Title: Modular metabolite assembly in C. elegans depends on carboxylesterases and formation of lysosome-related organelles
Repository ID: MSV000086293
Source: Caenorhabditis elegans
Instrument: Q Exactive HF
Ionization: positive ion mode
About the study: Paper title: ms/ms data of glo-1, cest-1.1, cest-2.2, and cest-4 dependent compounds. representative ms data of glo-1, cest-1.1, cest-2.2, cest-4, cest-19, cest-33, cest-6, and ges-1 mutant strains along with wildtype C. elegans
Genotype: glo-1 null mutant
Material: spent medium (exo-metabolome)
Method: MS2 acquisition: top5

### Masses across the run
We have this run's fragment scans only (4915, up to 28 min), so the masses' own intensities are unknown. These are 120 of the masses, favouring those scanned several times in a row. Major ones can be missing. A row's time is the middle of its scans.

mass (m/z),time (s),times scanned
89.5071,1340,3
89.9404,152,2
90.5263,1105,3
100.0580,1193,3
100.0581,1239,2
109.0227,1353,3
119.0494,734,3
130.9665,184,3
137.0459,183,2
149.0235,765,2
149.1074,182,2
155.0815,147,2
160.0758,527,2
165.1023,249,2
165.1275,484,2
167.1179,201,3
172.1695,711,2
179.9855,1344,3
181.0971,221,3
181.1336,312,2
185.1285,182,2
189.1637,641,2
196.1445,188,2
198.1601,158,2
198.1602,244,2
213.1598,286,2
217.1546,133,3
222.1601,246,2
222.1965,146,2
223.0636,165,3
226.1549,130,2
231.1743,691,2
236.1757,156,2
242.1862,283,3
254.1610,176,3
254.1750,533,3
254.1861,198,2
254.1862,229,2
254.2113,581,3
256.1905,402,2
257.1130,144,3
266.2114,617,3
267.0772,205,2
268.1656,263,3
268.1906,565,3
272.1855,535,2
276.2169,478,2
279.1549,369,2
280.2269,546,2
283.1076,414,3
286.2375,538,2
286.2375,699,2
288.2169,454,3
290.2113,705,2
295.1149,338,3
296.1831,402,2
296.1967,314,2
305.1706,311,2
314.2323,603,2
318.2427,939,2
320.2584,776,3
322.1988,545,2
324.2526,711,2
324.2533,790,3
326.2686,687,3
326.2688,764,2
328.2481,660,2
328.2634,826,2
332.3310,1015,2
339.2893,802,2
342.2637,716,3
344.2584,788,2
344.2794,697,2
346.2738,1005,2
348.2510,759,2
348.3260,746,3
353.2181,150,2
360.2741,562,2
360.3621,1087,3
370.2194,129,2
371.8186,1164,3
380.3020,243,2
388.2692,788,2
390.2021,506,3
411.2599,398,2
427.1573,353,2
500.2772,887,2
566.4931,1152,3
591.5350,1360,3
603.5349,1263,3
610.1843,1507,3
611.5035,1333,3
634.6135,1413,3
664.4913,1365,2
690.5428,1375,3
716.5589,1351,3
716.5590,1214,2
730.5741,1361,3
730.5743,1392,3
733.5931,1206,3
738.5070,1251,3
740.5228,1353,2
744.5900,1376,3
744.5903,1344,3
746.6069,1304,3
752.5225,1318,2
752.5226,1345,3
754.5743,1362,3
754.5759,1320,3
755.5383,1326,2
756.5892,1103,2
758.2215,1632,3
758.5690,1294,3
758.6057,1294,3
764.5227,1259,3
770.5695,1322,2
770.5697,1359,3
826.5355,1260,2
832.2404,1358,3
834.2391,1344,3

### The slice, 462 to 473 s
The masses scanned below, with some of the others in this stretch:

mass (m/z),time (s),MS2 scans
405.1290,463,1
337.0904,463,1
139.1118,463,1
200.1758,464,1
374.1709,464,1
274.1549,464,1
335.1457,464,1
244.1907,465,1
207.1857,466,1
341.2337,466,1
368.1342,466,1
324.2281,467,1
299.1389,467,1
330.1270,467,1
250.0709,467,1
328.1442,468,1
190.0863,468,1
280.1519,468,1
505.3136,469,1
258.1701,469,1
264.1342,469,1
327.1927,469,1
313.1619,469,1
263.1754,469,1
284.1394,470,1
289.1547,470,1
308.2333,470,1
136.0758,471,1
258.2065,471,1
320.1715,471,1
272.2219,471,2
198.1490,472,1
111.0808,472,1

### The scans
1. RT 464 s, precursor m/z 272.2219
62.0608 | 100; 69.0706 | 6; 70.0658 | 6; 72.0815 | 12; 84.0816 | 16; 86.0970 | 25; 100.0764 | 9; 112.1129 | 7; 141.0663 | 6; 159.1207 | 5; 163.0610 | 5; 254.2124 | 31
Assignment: Likely formula C15H29NO3 ([M+H]+, ion C15H30NO3+). Estimated probability 0.90.
Assigned peaks:
  62.0608 C2H8NO+
  69.0706 C5H9+
  70.0658 C4H8N+
  72.0815 C4H10N+
  84.0816 C5H10N+
  86.0970 C5H12N+
  100.0764 C5H10NO+
  112.1129 C7H14N+
  254.2124 C15H28NO2+ (H2O lost)
Candidates for C15H29NO3 [M+H]+, with the chance of each:
  CC(=O)CCCCCCCCCCC(=O)NCCO (in silico) (0.18)
  N-Dodecanoyl-N-methylglycine, CCCCCCCCCCCC(=O)N(C)CC(=O)O (0.11)
  none of these (0.71)

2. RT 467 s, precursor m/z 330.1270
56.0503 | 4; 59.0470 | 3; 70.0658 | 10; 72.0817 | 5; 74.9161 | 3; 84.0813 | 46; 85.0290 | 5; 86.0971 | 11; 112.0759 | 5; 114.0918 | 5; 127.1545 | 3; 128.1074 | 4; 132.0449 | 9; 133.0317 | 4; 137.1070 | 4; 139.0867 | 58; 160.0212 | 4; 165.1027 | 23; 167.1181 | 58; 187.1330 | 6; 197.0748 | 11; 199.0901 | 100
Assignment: Small ions: 165.1027 C9H13N2O+, 139.0867 C7H11N2O+, 112.0759 C6H10NO+, 86.0971 C5H12N+, 85.0290 C4H5O2+, 84.0813 C5H10N+, 70.0658 C4H8N+. Commonly read as 84.0813 (lysine or pipecolate immonium), though other structures fit.

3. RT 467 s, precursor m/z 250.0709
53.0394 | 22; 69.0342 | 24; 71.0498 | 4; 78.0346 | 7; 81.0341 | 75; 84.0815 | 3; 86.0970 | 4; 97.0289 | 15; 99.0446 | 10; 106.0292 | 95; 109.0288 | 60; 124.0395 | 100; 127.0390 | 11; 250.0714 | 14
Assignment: Formula only (level 4): ion C12H12NO5+; adduct uncertain.
Assigned peaks:
  53.0394 C4H5+
  69.0342 C4H5O+
  78.0346 C5H4N+
  81.0341 C5H5O+
  97.0289 C5H5O2+
  99.0446 C5H7O2+
  106.0292 C6H4NO+
  109.0288 C6H5O2+
  124.0395 C6H6NO2+
  127.0390 C6H7O3+
  250.0714 precursor

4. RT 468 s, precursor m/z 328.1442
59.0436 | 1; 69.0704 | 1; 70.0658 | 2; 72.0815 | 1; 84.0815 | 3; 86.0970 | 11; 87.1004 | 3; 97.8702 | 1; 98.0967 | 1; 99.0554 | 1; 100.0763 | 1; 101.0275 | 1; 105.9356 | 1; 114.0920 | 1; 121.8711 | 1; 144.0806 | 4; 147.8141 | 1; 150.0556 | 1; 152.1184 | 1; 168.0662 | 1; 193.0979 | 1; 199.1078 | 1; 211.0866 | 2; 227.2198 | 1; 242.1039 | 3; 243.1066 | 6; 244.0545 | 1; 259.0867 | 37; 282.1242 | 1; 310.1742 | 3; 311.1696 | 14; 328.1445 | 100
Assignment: Small ions: 86.0970 C5H12N+, 84.0815 C5H10N+. Commonly read as 86.0970 (leucine or isoleucine immonium), though other structures fit.

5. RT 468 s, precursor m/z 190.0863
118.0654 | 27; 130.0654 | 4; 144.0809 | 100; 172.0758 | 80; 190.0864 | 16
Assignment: [M+H]+ of C11H11NO2; best candidate, uncertain: 2-hydroxy-1-(1H-indol-3-yl)propan-1-one, CC(O)C(=O)c1c[nH]c2ccccc12. Estimated probability 0.51.
Assigned peaks:
  118.0654 C8H8N+ (C3H4O2 lost)
  144.0809 C10H10N+ (CH2O2 lost)
  172.0758 C11H10NO+ (H2O lost)
  190.0864 precursor
Candidates for C11H11NO2 [M+H]+, with the chance of each:
  2-hydroxy-1-(1H-indol-3-yl)propan-1-one, CC(O)C(=O)c1c[nH]c2ccccc12 (0.51)
  none of these (0.49)

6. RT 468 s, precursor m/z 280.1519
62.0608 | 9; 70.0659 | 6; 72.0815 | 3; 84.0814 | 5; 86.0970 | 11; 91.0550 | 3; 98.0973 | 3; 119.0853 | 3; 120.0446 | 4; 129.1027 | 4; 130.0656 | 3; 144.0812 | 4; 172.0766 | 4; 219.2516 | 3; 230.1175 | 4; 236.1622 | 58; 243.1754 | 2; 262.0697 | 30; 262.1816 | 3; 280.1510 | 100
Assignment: Mass differences fit CO2 to 236.1622. Small ions: 129.1027 C6H13N2O+, 86.0970 C5H12N+, 84.0814 C5H10N+, 70.0659 C4H8N+, 62.0608 C2H8NO+. Commonly read as 86.0970 (leucine or isoleucine immonium), though other structures fit.

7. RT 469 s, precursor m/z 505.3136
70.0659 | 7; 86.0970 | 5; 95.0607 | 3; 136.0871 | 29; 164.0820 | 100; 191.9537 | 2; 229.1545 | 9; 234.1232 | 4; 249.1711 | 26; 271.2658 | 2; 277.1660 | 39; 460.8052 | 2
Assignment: Small ions: 164.0820 C8H10N3O+, 136.0871 C7H10N3+, 70.0659 C4H8N+.

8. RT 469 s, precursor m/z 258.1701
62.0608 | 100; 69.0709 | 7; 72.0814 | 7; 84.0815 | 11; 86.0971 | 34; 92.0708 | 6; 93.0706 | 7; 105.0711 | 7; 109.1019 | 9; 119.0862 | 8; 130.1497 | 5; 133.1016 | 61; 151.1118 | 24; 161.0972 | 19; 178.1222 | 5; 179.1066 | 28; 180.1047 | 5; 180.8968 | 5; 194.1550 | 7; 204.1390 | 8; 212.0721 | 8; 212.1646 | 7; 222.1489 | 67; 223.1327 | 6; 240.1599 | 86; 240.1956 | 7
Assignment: Likely formula C13H23NO4 ([M+H]+, ion C13H24NO4+). Estimated probability 0.82.
Assigned peaks:
  62.0608 C2H8NO+
  69.0709 C5H9+
  72.0814 C4H10N+
  84.0815 C5H10N+
  86.0971 C5H12N+
  92.0708 C3H10NO2+
  93.0706 C7H9+
  105.0711 C8H9+
  109.1019 C8H13+
  119.0862 C9H11+
  133.1016 C10H13+
  151.1118 C10H15O+
  161.0972 C11H13O+
  179.1066 C11H15O2+
  194.1550 C12H20NO+ (CH2O2 + H2O lost)
  204.1390 C13H18NO+ (3 H2O lost)
  212.1646 C12H22NO2+ (CH2O2 lost)
  222.1489 C13H20NO2+ (2 H2O lost)
  240.1599 C13H22NO3+ (H2O lost)

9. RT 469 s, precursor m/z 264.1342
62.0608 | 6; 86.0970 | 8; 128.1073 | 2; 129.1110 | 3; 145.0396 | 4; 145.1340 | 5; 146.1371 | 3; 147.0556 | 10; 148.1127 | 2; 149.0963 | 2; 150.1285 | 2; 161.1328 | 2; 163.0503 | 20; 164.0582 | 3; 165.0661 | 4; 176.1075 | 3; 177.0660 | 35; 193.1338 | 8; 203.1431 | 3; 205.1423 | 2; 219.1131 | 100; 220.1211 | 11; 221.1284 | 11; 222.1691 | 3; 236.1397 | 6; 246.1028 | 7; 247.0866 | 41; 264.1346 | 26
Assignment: Tentative composition C13H18N3O3+. Another ion of the same compound would help confirm this. Estimated probability 0.55.
Assigned peaks:
  62.0608 C2H8NO+
  86.0970 C5H12N+
  145.0396 C8H5N2O+
  147.0556 C8H7N2O+
  163.0503 C8H7N2O2+
  177.0660 C9H9N2O2+ (C4H9NO lost)
  193.1338 C11H17N2O+ (C2HNO2 lost)
  219.1131 C12H15N2O2+ (CH3NO lost)
  220.1211 C12H16N2O2+•
  236.1397 C12H18N3O2+ (CO lost)
  264.1346 precursor

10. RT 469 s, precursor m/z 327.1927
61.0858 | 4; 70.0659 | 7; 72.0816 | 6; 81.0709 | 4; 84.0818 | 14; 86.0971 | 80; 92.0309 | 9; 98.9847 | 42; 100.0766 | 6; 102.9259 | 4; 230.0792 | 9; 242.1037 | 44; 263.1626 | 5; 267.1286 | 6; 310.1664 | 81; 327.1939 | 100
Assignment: Ranked ion formulas (unconfirmed): C17H31N2S2+ 0.20. Mass differences fit NH3 to 310.1664. Small ions: 100.0766 C5H10NO+, 86.0971 C5H12N+, 72.0816 C4H10N+, 70.0659 C4H8N+. Commonly read as 86.0971 (leucine or isoleucine immonium), though other structures fit.

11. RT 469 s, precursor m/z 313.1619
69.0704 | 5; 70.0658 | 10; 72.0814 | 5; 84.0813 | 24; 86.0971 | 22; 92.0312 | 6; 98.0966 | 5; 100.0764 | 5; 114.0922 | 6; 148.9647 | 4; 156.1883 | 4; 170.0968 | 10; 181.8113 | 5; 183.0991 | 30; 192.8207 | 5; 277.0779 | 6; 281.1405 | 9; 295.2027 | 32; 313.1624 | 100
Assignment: Small ions: 114.0922 C6H12NO+, 100.0764 C5H10NO+, 98.0966 C6H12N+, 86.0971 C5H12N+, 84.0813 C5H10N+, 72.0814 C4H10N+, 70.0658 C4H8N+, 69.0704 C5H9+. Commonly read as 86.0971 (leucine or isoleucine immonium), 84.0813 (lysine or pipecolate immonium), 70.0658 (proline immonium), though other structures fit.

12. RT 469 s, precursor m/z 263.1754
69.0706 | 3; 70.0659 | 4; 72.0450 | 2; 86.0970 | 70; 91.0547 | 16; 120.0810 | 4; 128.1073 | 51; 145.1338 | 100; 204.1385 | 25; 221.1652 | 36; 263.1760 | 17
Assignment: Ion formula C15H23N2O2+; adduct and structure open. Estimated probability 1.00.
Assigned peaks:
  70.0659 C4H8N+
  86.0970 C5H12N+
  91.0547 C7H7+
  120.0810 C8H10N+
  128.1073 C7H14NO+
  145.1338 C7H17N2O+
  204.1385 C13H18NO+ (C2H5NO lost)
  221.1652 C13H21N2O+ (C2H2O lost)
  263.1760 precursor

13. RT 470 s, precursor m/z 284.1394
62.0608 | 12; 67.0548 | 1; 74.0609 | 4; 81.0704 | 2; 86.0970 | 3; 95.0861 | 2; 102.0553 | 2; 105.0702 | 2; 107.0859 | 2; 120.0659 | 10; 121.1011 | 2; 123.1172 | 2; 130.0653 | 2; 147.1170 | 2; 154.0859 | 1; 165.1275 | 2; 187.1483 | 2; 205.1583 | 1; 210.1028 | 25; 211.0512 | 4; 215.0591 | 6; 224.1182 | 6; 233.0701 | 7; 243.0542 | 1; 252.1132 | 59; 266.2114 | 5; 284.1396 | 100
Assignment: Tentative composition C16H18N3O2+. Estimated probability 0.58.
Assigned peaks:
  62.0608 C2H8NO+
  74.0609 C3H8NO+
  81.0704 C6H9+
  86.0970 C5H12N+
  95.0861 C7H11+
  210.1028 C13H12N3+ (C3H6O2 lost)
  211.0512 C12H7N2O2+ (C4H11N lost)
  224.1182 C14H14N3+ (C2H4O2 lost)
  252.1132 C15H14N3O+ (CH4O lost)
  284.1396 precursor

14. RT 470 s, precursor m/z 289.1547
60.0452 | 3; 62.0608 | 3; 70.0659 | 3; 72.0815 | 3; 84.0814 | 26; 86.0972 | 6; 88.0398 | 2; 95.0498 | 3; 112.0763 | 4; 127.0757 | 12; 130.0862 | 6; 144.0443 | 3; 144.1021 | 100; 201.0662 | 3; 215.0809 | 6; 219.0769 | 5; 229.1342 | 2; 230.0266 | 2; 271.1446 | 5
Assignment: Likely formula C16H20N2O3 ([M+H]+, ion C16H21N2O3+). Estimated probability 0.84.
Assigned peaks:
  84.0814 C5H10N+
  86.0972 C5H12N+
  127.0757 C7H11O2+
  130.0862 C6H12NO2+
  144.1021 C7H14NO2+
  219.0769 C11H11N2O3+ (C5H10 lost)
  271.1446 C16H19N2O2+ (H2O lost)

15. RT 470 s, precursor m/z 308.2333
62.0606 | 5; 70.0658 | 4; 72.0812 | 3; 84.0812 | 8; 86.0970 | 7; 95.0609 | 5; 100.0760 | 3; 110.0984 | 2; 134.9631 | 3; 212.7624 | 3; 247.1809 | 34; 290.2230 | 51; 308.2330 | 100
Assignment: Tentative composition C17H30N3O2+. Estimated probability 0.89.
Assigned peaks:
  62.0606 C2H8NO+
  70.0658 C4H8N+
  72.0812 C4H10N+
  84.0812 C5H10N+
  86.0970 C5H12N+
  95.0609 C5H7N2+
  100.0760 C5H10NO+
  247.1809 C15H23N2O+ (C2H7NO lost)
  290.2230 C17H28N3O+ (H2O lost)
  308.2330 precursor

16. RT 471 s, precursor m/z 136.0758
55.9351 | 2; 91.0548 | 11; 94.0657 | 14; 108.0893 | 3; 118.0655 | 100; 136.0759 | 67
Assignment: Ion formula C8H10NO+; adduct and structure open. Estimated probability 1.00.
Assigned peaks:
  91.0548 C7H7+ (CH3NO lost)
  94.0657 C6H8N+ (C2H2O lost)
  118.0655 C8H8N+ (H2O lost)
  136.0759 precursor

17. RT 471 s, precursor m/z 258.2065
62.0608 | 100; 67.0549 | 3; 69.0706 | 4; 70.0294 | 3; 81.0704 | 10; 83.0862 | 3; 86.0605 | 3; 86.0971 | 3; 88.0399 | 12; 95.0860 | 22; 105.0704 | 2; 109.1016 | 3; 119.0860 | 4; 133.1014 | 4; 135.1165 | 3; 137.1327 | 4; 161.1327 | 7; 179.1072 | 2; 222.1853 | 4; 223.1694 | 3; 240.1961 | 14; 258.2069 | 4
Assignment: Ion formula C14H28NO3+; adduct and structure open. Estimated probability 1.00.
Assigned peaks:
  62.0608 C2H8NO+
  81.0704 C6H9+
  88.0399 C3H6NO2+
  95.0860 C7H11+
  133.1014 C10H13+
  161.1327 C12H17+
  222.1853 C14H24NO+ (2 H2O lost)
  240.1961 C14H26NO2+ (H2O lost)
  258.2069 precursor

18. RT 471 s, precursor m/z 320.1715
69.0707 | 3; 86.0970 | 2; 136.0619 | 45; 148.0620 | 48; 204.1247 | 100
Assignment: Likely formula C15H21N5O3 ([M+H]+, ion C15H22N5O3+). Estimated probability 0.99.
Assigned peaks:
  136.0619 C5H6N5+
  148.0620 C6H6N5+
  204.1247 C10H14N5+

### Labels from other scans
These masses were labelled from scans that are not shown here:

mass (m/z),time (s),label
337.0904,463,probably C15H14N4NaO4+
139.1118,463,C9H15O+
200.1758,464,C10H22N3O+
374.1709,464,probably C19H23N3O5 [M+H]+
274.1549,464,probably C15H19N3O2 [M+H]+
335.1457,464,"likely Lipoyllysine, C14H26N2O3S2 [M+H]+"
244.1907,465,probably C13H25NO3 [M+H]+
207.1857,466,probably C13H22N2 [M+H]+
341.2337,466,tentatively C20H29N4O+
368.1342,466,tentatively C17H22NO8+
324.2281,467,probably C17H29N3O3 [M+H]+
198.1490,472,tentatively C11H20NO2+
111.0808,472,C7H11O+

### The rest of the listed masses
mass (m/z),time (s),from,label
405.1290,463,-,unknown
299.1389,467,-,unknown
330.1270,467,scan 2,unknown
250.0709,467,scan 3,C12H12NO5+
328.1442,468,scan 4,unknown
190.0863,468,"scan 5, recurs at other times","tentatively 2-hydroxy-1-(1H-indol-3-yl)propan-1-one, C11H11NO2 [M+H]+ (perhaps background, or a peak's tail)"
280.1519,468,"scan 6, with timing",probably [M+Na]+ of the molecule that gives 258.1701 (C13H23NO4)
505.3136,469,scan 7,unknown
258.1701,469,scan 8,probably C13H23NO4 [M+H]+
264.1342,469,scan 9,tentatively C13H18N3O3+
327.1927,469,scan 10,unknown
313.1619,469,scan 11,unknown
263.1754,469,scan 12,C15H23N2O2+
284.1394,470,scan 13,tentatively C16H18N3O2+
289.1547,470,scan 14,probably C16H20N2O3 [M+H]+
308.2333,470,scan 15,tentatively C17H30N3O2+
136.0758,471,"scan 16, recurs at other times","C8H10NO+ (perhaps background, or a peak's tail)"
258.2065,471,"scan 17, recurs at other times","C14H28NO3+ (perhaps background, or a peak's tail)"
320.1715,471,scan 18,probably C15H21N5O3 [M+H]+
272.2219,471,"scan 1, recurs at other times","probably C15H29NO3 [M+H]+ (perhaps background, or a peak's tail)"

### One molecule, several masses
- At 469 s, 2 masses probably come from one molecule, C13H23NO4: 258.1701 [M+H]+ and 280.1519 [M+Na]+.